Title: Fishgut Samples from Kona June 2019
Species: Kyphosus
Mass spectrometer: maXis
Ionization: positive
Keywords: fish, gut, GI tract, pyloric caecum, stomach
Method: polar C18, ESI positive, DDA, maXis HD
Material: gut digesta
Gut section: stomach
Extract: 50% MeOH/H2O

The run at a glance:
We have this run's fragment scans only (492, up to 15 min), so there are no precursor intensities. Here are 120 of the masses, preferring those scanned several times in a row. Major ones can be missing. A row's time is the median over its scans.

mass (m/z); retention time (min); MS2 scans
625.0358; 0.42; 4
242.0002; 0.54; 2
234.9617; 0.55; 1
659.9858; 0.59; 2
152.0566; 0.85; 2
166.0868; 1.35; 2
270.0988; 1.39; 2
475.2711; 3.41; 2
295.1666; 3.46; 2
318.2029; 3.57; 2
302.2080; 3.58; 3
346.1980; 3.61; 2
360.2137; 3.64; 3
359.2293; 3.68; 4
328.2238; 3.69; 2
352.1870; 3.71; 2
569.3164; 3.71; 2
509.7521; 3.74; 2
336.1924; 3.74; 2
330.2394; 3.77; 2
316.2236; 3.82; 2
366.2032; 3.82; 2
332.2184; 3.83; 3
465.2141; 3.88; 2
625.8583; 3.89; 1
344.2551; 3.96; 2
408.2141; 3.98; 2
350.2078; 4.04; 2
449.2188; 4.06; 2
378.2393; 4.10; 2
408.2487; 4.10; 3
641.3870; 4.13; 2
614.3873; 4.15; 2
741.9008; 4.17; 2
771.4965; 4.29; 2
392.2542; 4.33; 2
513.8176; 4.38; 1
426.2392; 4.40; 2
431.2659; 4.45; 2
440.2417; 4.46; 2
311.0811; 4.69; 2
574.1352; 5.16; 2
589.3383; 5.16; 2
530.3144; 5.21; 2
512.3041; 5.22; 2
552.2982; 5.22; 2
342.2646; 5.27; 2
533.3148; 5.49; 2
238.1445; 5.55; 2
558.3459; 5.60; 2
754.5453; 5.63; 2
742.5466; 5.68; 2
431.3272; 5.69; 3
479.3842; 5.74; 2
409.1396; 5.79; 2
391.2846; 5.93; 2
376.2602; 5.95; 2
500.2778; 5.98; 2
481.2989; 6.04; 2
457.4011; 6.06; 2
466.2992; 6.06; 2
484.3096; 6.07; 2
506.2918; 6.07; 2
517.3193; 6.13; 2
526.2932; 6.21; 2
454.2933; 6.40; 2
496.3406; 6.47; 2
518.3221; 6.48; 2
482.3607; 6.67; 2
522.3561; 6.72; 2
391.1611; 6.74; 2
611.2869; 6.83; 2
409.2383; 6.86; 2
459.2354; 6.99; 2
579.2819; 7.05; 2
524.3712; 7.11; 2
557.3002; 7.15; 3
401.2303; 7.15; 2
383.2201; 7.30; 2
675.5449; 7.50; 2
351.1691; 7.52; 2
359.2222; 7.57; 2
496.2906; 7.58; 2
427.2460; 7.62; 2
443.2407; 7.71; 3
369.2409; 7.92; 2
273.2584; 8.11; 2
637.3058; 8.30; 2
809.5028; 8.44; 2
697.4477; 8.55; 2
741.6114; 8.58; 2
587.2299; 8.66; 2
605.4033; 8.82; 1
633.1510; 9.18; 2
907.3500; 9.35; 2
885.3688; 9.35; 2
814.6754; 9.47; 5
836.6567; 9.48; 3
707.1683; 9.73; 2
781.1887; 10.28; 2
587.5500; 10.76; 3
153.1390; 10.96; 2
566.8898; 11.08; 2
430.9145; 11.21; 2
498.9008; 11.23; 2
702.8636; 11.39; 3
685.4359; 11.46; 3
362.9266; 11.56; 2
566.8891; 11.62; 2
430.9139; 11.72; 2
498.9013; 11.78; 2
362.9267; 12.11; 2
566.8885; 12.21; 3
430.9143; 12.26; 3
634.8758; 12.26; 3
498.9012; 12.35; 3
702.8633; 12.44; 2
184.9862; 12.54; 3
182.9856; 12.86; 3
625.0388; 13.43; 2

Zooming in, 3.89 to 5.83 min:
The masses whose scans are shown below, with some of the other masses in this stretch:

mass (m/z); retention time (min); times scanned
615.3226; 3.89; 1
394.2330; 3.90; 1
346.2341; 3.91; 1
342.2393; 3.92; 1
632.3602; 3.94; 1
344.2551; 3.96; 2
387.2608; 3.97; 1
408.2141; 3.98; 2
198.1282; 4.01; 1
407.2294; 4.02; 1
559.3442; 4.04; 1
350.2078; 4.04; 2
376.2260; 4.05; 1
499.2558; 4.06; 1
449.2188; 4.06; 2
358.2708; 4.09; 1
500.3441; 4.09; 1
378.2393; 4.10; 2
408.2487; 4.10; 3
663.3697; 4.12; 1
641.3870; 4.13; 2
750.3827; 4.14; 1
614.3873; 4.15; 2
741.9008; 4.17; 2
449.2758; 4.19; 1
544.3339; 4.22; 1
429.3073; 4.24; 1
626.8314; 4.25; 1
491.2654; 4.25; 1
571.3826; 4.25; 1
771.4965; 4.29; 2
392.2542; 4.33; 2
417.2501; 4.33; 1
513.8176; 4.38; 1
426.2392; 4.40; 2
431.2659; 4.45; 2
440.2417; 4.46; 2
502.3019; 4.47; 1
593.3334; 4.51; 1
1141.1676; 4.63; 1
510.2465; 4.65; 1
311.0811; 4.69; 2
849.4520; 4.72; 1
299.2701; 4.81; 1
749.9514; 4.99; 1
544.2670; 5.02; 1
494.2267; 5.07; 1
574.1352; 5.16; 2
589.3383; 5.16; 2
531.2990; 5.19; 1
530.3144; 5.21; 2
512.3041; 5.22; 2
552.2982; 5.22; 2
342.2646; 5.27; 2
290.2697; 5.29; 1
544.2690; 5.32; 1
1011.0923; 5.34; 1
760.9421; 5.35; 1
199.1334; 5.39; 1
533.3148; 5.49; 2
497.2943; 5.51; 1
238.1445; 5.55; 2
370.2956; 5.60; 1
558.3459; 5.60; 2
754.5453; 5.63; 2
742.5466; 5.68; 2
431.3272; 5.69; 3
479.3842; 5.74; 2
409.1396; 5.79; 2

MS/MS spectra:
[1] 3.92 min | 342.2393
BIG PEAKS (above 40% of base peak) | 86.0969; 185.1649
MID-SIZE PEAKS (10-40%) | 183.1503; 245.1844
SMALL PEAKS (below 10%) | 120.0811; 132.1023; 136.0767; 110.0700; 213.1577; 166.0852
C17H32N3O4+; most likely C17H31N3O4 as [M+H]+. No structure assigned. (p = 0.96).
Peak assignments:
  86.0969: C5H12N+
  120.0811: C8H10N+
  132.1023: C6H14NO2+
  136.0767: C8H10NO+
  183.1503: C10H19N2O+
  185.1649: C10H21N2O+

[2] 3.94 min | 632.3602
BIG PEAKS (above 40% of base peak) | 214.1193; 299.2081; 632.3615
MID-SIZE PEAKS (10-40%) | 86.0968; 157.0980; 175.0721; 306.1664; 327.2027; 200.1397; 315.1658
By mass alone: 157.0980 C7H13N2O2+, 86.0968 C5H12N+.

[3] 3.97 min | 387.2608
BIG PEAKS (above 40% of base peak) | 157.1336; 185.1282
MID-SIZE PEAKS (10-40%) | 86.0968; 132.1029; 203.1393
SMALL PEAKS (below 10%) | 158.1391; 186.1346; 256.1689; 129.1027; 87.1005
C18H35N4O5+; most likely C18H34N4O5 as [M+H]+. No structure assigned. (p = 0.94). Class: Polypeptides.
Peak assignments:
  86.0968: C5H12N+
  132.1029: C6H14NO2+
  157.1336: C8H17N2O+
  185.1282: C9H17N2O2+
  203.1393: C9H19N2O3+
Ranked candidates for C18H34N4O5 [M+H]+:
  CCC(C)C(N)C(=O)NC(C)C(=O)NC(C)C(=O)NC(C(=O)O)C(C)CC, p=0.05
  CC(C)CC(N)C(=O)NC(C)C(=O)NC(C)C(=O)NC(CC(C)C)C(=O)O (in silico), p=0.04
  CC(C)CC(NC(=O)C(C)NC(=O)C(CC(C)C)NC(=O)C(C)N)C(=O)O, p=0.04
  not listed, p=0.87

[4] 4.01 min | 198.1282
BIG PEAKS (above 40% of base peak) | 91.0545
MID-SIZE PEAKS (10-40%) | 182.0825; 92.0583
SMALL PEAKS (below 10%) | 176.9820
Ion formula C14H16N+; adduct and structure open. (p = 1.00).
Peak assignments:
  91.0545: C7H7+

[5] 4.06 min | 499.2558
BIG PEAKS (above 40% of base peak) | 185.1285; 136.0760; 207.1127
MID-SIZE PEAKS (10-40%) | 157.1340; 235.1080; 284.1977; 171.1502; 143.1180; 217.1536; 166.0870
Tentative composition C26H35N4O6+. (p = 0.79).
Peak assignments:
  136.0760: C8H10NO+
  143.1180: C7H15N2O+
  157.1340: C8H17N2O+
  166.0870: C9H12NO2+
  171.1502: C9H19N2O+
  185.1285: C9H17N2O2+
  207.1127: C11H15N2O2+
  235.1080: C12H15N2O3+
  284.1977: C14H26N3O3+

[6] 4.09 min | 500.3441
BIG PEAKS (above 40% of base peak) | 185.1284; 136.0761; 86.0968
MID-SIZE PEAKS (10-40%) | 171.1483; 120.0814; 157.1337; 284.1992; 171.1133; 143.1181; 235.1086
By mass alone: 171.1133 C8H15N2O2+, 157.1337 C8H17N2O+, 143.1181 C7H15N2O+, 136.0761 C8H10NO+, 120.0814 C8H10N+, 86.0968 C5H12N+.

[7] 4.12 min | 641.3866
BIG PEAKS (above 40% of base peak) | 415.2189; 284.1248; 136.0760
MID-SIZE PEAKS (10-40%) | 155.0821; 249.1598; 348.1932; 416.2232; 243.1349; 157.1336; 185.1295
By mass alone: 155.0821 C7H11N2O2+, 136.0760 C8H10NO+. Ranked ion formulas (unconfirmed): C30H53N6O9+, score 0.09.

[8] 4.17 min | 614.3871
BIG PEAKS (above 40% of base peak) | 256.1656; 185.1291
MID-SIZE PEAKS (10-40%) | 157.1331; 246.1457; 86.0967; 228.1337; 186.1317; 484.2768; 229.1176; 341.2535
By mass alone: 86.0967 C5H12N+.

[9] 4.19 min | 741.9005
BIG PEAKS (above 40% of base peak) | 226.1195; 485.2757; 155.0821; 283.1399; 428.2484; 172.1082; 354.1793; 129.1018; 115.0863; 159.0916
By mass alone: 172.1082 C7H14N3O2+, 159.0916 C10H11N2+, 155.0821 C7H11N2O2+, 115.0863 C5H11N2O+.

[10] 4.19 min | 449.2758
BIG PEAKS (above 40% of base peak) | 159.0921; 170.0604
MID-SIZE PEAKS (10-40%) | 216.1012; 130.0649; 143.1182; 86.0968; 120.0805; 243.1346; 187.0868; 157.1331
C23H37N4O5+; most likely C23H36N4O5 as [M+H]+. No structure assigned. A better scan would help confirm this. (p = 0.74).
Peak assignments:
  86.0968: C5H12N+
  120.0805: C8H10N+
  130.0649: C9H8N+
  143.1182: C7H15N2O+
  157.1331: C8H17N2O+
  159.0921: C10H11N2+
  170.0604: C11H8NO+
  187.0868: C11H11N2O+
  216.1012: C11H12N4O+•
  243.1346: C11H19N2O4+

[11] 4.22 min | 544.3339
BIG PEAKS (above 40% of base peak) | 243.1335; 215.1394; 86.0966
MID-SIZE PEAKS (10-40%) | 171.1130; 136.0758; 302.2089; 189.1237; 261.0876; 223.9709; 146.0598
Tentative composition C25H46N5O8+. (p = 0.54).
Peak assignments:
  86.0966: C5H12N+
  136.0758: C8H10NO+
  146.0598: C9H8NO+
  171.1130: C8H15N2O2+
  189.1237: C8H17N2O3+
  215.1394: C10H19N2O3+
  261.0876: C13H13N2O4+
  302.2089: C14H28N3O4+

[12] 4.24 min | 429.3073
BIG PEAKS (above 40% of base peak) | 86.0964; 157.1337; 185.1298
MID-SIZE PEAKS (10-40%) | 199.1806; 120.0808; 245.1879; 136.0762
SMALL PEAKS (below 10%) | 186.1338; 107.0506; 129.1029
C21H41N4O5+; most likely C21H40N4O5 as [M+H]+. No structure assigned. (p = 0.95). Class: Polypeptides.
Peak assignments:
  86.0964: C5H12N+
  120.0808: C8H10N+
  129.1029: C6H13N2O+
  136.0762: C8H10NO+
  157.1337: C8H17N2O+
  185.1298: C9H17N2O2+
  199.1806: C11H23N2O+

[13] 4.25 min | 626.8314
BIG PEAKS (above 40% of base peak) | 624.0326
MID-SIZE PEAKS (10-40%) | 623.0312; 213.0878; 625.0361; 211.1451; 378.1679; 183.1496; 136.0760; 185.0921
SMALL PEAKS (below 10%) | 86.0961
By mass alone: 136.0760 C8H10NO+, 86.0961 C5H12N+.

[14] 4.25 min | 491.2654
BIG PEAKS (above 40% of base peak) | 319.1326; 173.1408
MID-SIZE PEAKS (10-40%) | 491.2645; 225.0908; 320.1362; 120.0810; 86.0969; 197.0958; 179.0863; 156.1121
Tentative composition C28H35N4O4+. (p = 0.52).
Peak assignments:
  86.0969: C5H12N+
  120.0810: C8H10N+
  173.1408: C7H17N4O+
  179.0863: C14H11+
  197.0958: C14H13O+
  225.0908: C15H13O2+
  319.1326: C21H19O3+
  491.2645: C28H35N4O4+ precursor

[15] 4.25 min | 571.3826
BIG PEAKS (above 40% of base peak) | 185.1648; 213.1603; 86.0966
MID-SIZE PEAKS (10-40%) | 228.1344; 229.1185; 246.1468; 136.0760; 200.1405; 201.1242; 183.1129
C27H51N6O7+; most likely C27H50N6O7 as [M+H]+. No structure assigned. (p = 0.96). Class: Carboxylic acids and derivatives.
Peak assignments:
  86.0966: C5H12N+
  136.0760: C8H10NO+
  183.1129: C9H15N2O2+
  185.1648: C10H21N2O+
  200.1405: C9H18N3O2+
  201.1242: C9H17N2O3+
  213.1603: C11H21N2O2+
  228.1344: C10H18N3O3+
  229.1185: C10H17N2O4+

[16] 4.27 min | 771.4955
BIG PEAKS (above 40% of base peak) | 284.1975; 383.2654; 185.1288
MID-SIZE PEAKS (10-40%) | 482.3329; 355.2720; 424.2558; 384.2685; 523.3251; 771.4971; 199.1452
Tentative composition C36H67N8O10+. (p = 0.55).
Peak assignments:
  185.1288: C9H17N2O2+
  199.1452: C10H19N2O2+
  284.1975: C14H26N3O3+
  355.2720: C18H35N4O3+
  771.4971: C36H67N8O10+ precursor

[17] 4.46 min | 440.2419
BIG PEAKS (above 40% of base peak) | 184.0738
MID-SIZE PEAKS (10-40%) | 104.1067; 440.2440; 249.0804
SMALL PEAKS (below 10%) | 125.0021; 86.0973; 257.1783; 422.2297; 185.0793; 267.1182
[M+H]+ of PC 11:0, C19H38NO8P. (p = 0.95).
Peak assignments:
  86.0973: C5H12N+
  104.1067: C5H14NO+
  184.0738: C5H15NO4P+
  422.2297: C19H37NO7P+ (loss of H2O)
  440.2440: C19H39NO8P+ precursor

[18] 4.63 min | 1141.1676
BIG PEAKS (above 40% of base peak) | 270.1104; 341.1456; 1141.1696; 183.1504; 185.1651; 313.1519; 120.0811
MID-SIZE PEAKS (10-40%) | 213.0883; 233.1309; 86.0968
By mass alone: 120.0811 C8H10N+, 86.0968 C5H12N+.

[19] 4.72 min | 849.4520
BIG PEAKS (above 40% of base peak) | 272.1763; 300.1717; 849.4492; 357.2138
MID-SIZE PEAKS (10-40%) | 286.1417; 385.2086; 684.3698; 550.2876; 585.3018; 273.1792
Tentatively CCC(C)C(NC(=O)C(N)Cc1c[nH]c2ccccc12)C(=O)NC(CC(C)C)C(=O)NCC(=O)NC(CC(=O)O)C(=O)NC(C(=O)NC(Cc1ccccc1)C(=O)O)C(C)C or a related isomer (C43H60N8O10, [M+H]+). (p = 0.52). Class: Polypeptides.
Peak assignments:
  272.1763: C16H22N3O+
  286.1417: C13H16N7O+
  300.1717: C17H22N3O2+
  550.2876: C26H40N5O8+
  684.3698: C41H46N7O3+
  849.4492: C43H61N8O10+ precursor

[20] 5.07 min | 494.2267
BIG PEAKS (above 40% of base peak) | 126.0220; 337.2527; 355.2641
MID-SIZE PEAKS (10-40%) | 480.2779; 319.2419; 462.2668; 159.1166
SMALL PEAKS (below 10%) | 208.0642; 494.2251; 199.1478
By mass alone: 159.1166 C12H15+.

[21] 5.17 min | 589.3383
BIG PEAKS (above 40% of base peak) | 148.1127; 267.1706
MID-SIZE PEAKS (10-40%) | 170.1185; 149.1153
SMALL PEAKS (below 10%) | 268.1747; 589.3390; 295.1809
By mass alone: 170.1185 C9H16NO2+, 148.1127 C10H14N+.

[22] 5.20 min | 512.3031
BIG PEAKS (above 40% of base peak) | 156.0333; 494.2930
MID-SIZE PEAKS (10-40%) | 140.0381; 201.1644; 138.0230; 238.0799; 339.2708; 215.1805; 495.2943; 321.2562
Ion formula C27H46NO6S+; adduct and structure open. (p = 0.99).
Peak assignments:
  138.0230: C3H8NO3S+
  140.0381: C3H10NO3S+
  156.0333: C3H10NO4S+
  201.1644: C15H21+
  215.1805: C16H23+
  494.2930: C27H44NO5S+ (loss of H2O)

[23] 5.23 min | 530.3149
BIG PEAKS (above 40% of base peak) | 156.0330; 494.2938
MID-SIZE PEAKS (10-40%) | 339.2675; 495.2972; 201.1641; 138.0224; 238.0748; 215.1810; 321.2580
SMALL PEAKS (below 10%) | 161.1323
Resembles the [M+H]+ spectrum of a known compound (CC(CCC(=O)NC(CCS(=O)(=O)O)C(=O)O)C1CCC2C3C(O)CC4CC(O)CCC4(C)C3CCC12C, m/z 558.3095); the precursor differs by -CO. That gives C27H47NO7S ([M+H]+).
Peak assignments:
  138.0224: C3H8NO3S+
  156.0330: C3H10NO4S+
  161.1323: C12H17+
  201.1641: C15H21+
  238.0748: C8H16NO5S+
  321.2580: C24H33+
  494.2938: C27H44NO5S+ (loss of 2 H2O)

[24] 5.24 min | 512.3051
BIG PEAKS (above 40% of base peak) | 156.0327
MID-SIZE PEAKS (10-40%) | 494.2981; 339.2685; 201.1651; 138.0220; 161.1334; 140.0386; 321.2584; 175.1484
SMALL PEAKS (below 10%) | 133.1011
Appears at about the same time as scan 23, and together they fit one molecule, C27H47NO7S, as [M+H]+ there and [M+H-H2O]+ here. The ion is then C27H46NO6S+.
Peak assignments:
  133.1011: C10H13+
  138.0220: C3H8NO3S+
  140.0386: C3H10NO3S+
  156.0327: C3H10NO4S+
  161.1334: C12H17+
  175.1484: C13H19+
  201.1651: C15H21+
  321.2584: C24H33+
  339.2685: C24H35O+

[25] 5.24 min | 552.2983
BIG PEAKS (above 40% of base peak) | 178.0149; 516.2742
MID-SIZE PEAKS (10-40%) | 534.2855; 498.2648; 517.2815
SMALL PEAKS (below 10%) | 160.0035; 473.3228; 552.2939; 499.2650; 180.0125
Comes out with scan 23, and the two masses fit one molecule, C27H47NO7S, as [M+H]+ there and [M+Na]+ here. The ion is then C27H47NNaO7S+.
Peak assignments:
  178.0149: C3H9NNaO4S+
  473.3228: C27H46NaO5+ (loss of HNO2S)
  534.2855: C27H45NNaO6S+ (loss of H2O)
  552.2939: C27H47NNaO7S+ precursor
Ranked candidates for C27H47NO7S [M+Na]+:
  CC(CCC(=O)NC(CO)CS(=O)(=O)O)C1CCC2C3CCC4CC(O)CCC4(C)C3CC(O)C12C, p=0.30
  CC(CCC(=O)NC(CO)CS(=O)(=O)O)C1CCC2C3C(O)CC4CC(O)CCC4(C)C3CCC12C (in silico), p=0.11
  not listed, p=0.59

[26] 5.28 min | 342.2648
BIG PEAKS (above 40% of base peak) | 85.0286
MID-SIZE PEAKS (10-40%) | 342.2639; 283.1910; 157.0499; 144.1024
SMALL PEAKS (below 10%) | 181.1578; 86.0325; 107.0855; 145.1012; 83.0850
Level 3: CAR 12:1 | C19H35NO4 | [M+H]+.
Peak assignments:
  85.0286: C4H5O2+
  107.0855: C8H11+
  144.1024: C7H14NO2+
  157.0499: C7H9O4+
  283.1910: C16H27O4+ (loss of C3H9N)
  342.2639: C19H36NO4+ precursor

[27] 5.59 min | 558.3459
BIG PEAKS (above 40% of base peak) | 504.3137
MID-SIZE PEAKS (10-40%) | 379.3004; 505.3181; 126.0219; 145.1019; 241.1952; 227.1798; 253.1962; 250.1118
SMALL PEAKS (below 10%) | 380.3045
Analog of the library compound (CC(CC(=O)NCCS(=O)(=O)O)C1CCC2C3C(O)CC4CC(O)CCC4(C)C3CC(O)C12C); mass difference +56.0626, +C4H8. That gives C29H51NO7S ([M+H]+). The link is tentative.
Peak assignments:
  126.0219: C2H8NO3S+
  145.1019: C11H13+
  227.1798: C17H23+
  241.1952: C18H25+
  253.1962: C19H25+
  379.3004: C27H39O+
  504.3137: C29H46NO4S+ (loss of 3 H2O)

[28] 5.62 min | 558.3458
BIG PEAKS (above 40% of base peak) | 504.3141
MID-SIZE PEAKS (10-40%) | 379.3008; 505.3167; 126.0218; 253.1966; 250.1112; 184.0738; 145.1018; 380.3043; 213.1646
C29H52NO7S+; most likely C29H51NO7S as [M+H]+. No structure assigned. (p = 0.91).
Peak assignments:
  126.0218: C2H8NO3S+
  145.1018: C11H13+
  213.1646: C16H21+
  250.1112: C10H20NO4S+
  253.1966: C19H25+
  379.3008: C27H39O+
  504.3141: C29H46NO4S+ (loss of 3 H2O)
Ranked candidates for C29H51NO7S [M+H]+:
  CC(CCCC(C)C1CCC2C3C(O)CC4CC(O)CCC4(C)C3CC(O)C12C)C(=O)NCCS(=O)(=O)O, p=0.44
  not listed, p=0.56

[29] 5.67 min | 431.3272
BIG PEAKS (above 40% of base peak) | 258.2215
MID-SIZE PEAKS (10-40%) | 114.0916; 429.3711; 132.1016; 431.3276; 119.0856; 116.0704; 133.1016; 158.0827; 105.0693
Likely the lipid FA 20:5 amide of lysine (C26H42N2O3, [M+H]+). A better scan would help confirm this. (p = 0.70).
Peak assignments:
  105.0693: C8H9+
  114.0916: C6H12NO+
  116.0704: C5H10NO2+
  119.0856: C9H11+
  132.1016: C6H14NO2+
  133.1016: C10H13+
  258.2215: C18H28N+
  431.3276: C26H43N2O3+ precursor

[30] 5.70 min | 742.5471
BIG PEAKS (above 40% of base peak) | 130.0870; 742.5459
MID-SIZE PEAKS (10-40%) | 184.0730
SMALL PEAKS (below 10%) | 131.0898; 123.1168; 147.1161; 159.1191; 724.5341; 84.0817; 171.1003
By mass alone: 130.0870 C6H12NO2+, 123.1168 C9H15+.

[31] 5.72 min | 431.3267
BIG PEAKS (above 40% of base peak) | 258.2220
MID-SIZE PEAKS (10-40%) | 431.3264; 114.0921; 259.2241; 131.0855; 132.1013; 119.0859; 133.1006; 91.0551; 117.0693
A weak lead: FA 20:5 amide of lysine, C26H42N2O3, [M+H]+. A better scan would help confirm this. (p = 0.69).
Peak assignments:
  91.0551: C7H7+
  114.0921: C6H12NO+
  117.0693: C9H9+
  119.0859: C9H11+
  131.0855: C10H11+
  132.1013: C6H14NO2+
  133.1006: C10H13+
  258.2220: C18H28N+

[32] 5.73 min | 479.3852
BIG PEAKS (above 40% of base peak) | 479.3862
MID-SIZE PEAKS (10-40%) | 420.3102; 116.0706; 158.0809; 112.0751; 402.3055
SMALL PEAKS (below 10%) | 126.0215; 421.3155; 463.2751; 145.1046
Tentative composition C28H51N2O4+. A better scan would help confirm this. (p = 0.86).
Peak assignments:
  112.0751: C6H10NO+
  116.0706: C5H10NO2+
  158.0809: C7H12NO3+
  420.3102: C25H42NO4+ (loss of C3H9N)
  479.3862: C28H51N2O4+ precursor

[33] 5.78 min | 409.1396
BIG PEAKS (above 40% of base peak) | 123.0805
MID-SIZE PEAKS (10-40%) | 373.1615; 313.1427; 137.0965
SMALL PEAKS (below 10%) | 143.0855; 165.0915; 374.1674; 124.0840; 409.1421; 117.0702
By mass alone: 143.0855 C11H11+, 137.0965 C9H13O+, 123.0805 C8H11O+, 117.0702 C9H9+.

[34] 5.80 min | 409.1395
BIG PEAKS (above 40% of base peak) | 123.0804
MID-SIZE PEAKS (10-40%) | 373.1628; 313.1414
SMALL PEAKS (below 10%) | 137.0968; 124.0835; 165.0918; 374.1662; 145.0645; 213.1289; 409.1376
Losses from the precursor: HCl to 373.1628. By mass alone: 165.0918 C10H13O2+, 137.0968 C9H13O+, 123.0804 C8H11O+.

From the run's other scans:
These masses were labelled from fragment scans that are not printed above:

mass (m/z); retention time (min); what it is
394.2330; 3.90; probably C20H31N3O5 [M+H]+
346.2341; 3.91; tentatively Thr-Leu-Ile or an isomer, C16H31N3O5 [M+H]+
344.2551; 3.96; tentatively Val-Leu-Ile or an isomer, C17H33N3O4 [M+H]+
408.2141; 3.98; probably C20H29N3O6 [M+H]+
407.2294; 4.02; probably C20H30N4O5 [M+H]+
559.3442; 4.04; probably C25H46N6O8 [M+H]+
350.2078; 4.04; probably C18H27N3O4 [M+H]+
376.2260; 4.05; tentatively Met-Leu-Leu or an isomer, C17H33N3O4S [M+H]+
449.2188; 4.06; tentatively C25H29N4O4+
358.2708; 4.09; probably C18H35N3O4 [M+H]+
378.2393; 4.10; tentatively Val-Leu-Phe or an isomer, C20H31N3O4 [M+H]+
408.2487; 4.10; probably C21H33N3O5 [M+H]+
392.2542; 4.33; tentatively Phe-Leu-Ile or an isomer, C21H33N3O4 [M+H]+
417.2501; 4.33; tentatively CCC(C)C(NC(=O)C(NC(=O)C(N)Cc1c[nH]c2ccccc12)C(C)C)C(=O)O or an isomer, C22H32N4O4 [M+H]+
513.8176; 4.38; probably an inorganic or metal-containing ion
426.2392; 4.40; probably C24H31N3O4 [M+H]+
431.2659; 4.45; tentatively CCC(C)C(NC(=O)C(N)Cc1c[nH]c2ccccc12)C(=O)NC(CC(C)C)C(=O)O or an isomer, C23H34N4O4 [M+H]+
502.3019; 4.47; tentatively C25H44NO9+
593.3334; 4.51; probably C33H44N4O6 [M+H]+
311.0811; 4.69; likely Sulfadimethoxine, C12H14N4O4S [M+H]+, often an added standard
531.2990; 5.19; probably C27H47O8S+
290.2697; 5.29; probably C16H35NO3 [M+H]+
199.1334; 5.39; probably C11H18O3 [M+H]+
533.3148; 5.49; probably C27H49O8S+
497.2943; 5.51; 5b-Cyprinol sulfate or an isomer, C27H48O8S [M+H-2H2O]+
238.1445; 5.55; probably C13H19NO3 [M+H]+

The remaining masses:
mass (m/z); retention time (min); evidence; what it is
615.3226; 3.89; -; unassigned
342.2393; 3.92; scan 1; probably C17H31N3O4 [M+H]+
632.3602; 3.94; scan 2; unassigned
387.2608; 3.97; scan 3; probably C18H34N4O5 [M+H]+
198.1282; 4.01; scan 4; C14H16N+
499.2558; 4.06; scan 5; tentatively C26H35N4O6+
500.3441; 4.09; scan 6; unassigned
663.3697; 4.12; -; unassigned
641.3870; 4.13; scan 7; unassigned
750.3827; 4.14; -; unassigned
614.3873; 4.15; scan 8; unassigned
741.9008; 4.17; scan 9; unassigned
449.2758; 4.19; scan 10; probably C23H36N4O5 [M+H]+
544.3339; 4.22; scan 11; tentatively C25H46N5O8+
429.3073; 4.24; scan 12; probably C21H40N4O5 [M+H]+
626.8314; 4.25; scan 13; unassigned
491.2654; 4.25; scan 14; tentatively C28H35N4O4+
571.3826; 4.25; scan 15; probably C27H50N6O7 [M+H]+
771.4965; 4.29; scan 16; tentatively C36H67N8O10+
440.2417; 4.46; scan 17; PC 11:0, C19H38NO8P [M+H]+
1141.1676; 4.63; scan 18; unassigned
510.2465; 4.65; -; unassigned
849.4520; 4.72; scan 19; tentatively CCC(C)C(NC(=O)C(N)Cc1c[nH]c2ccccc12)C(=O)NC(CC(C)C)C(=O)NCC(=O)NC(CC(=O)O)C(=O)NC(C(=O)NC(Cc1ccccc1)C(=O)O)C(C)C or an isomer, C43H60N8O10 [M+H]+
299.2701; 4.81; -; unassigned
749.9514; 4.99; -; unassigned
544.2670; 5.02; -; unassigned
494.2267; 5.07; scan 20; unassigned
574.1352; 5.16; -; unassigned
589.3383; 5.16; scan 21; unassigned
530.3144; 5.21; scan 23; probably C27H47NO7S [M+H]+
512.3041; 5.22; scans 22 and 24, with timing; probably [M+H-H2O]+ of the molecule that gives 530.3144 (C27H47NO7S)
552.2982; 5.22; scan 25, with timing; probably [M+Na]+ of the molecule that gives 530.3144 (C27H47NO7S)
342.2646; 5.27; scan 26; CAR 12:1, C19H35NO4 [M+H]+
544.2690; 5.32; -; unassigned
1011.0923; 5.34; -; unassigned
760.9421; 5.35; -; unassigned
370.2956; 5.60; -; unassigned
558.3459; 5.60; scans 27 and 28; probably C29H51NO7S [M+H]+
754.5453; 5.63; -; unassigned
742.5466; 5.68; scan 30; unassigned
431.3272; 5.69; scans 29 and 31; likely FA 20:5 amide of lysine, C26H42N2O3 [M+H]+
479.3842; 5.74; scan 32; tentatively C28H51N2O4+
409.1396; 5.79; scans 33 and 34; unassigned

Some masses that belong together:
- At 5.21 min, 3 masses probably come from one molecule, C27H47NO7S: 530.3144 [M+H]+, 552.2982 [M+Na]+ and 512.3041 [M+H-H2O]+.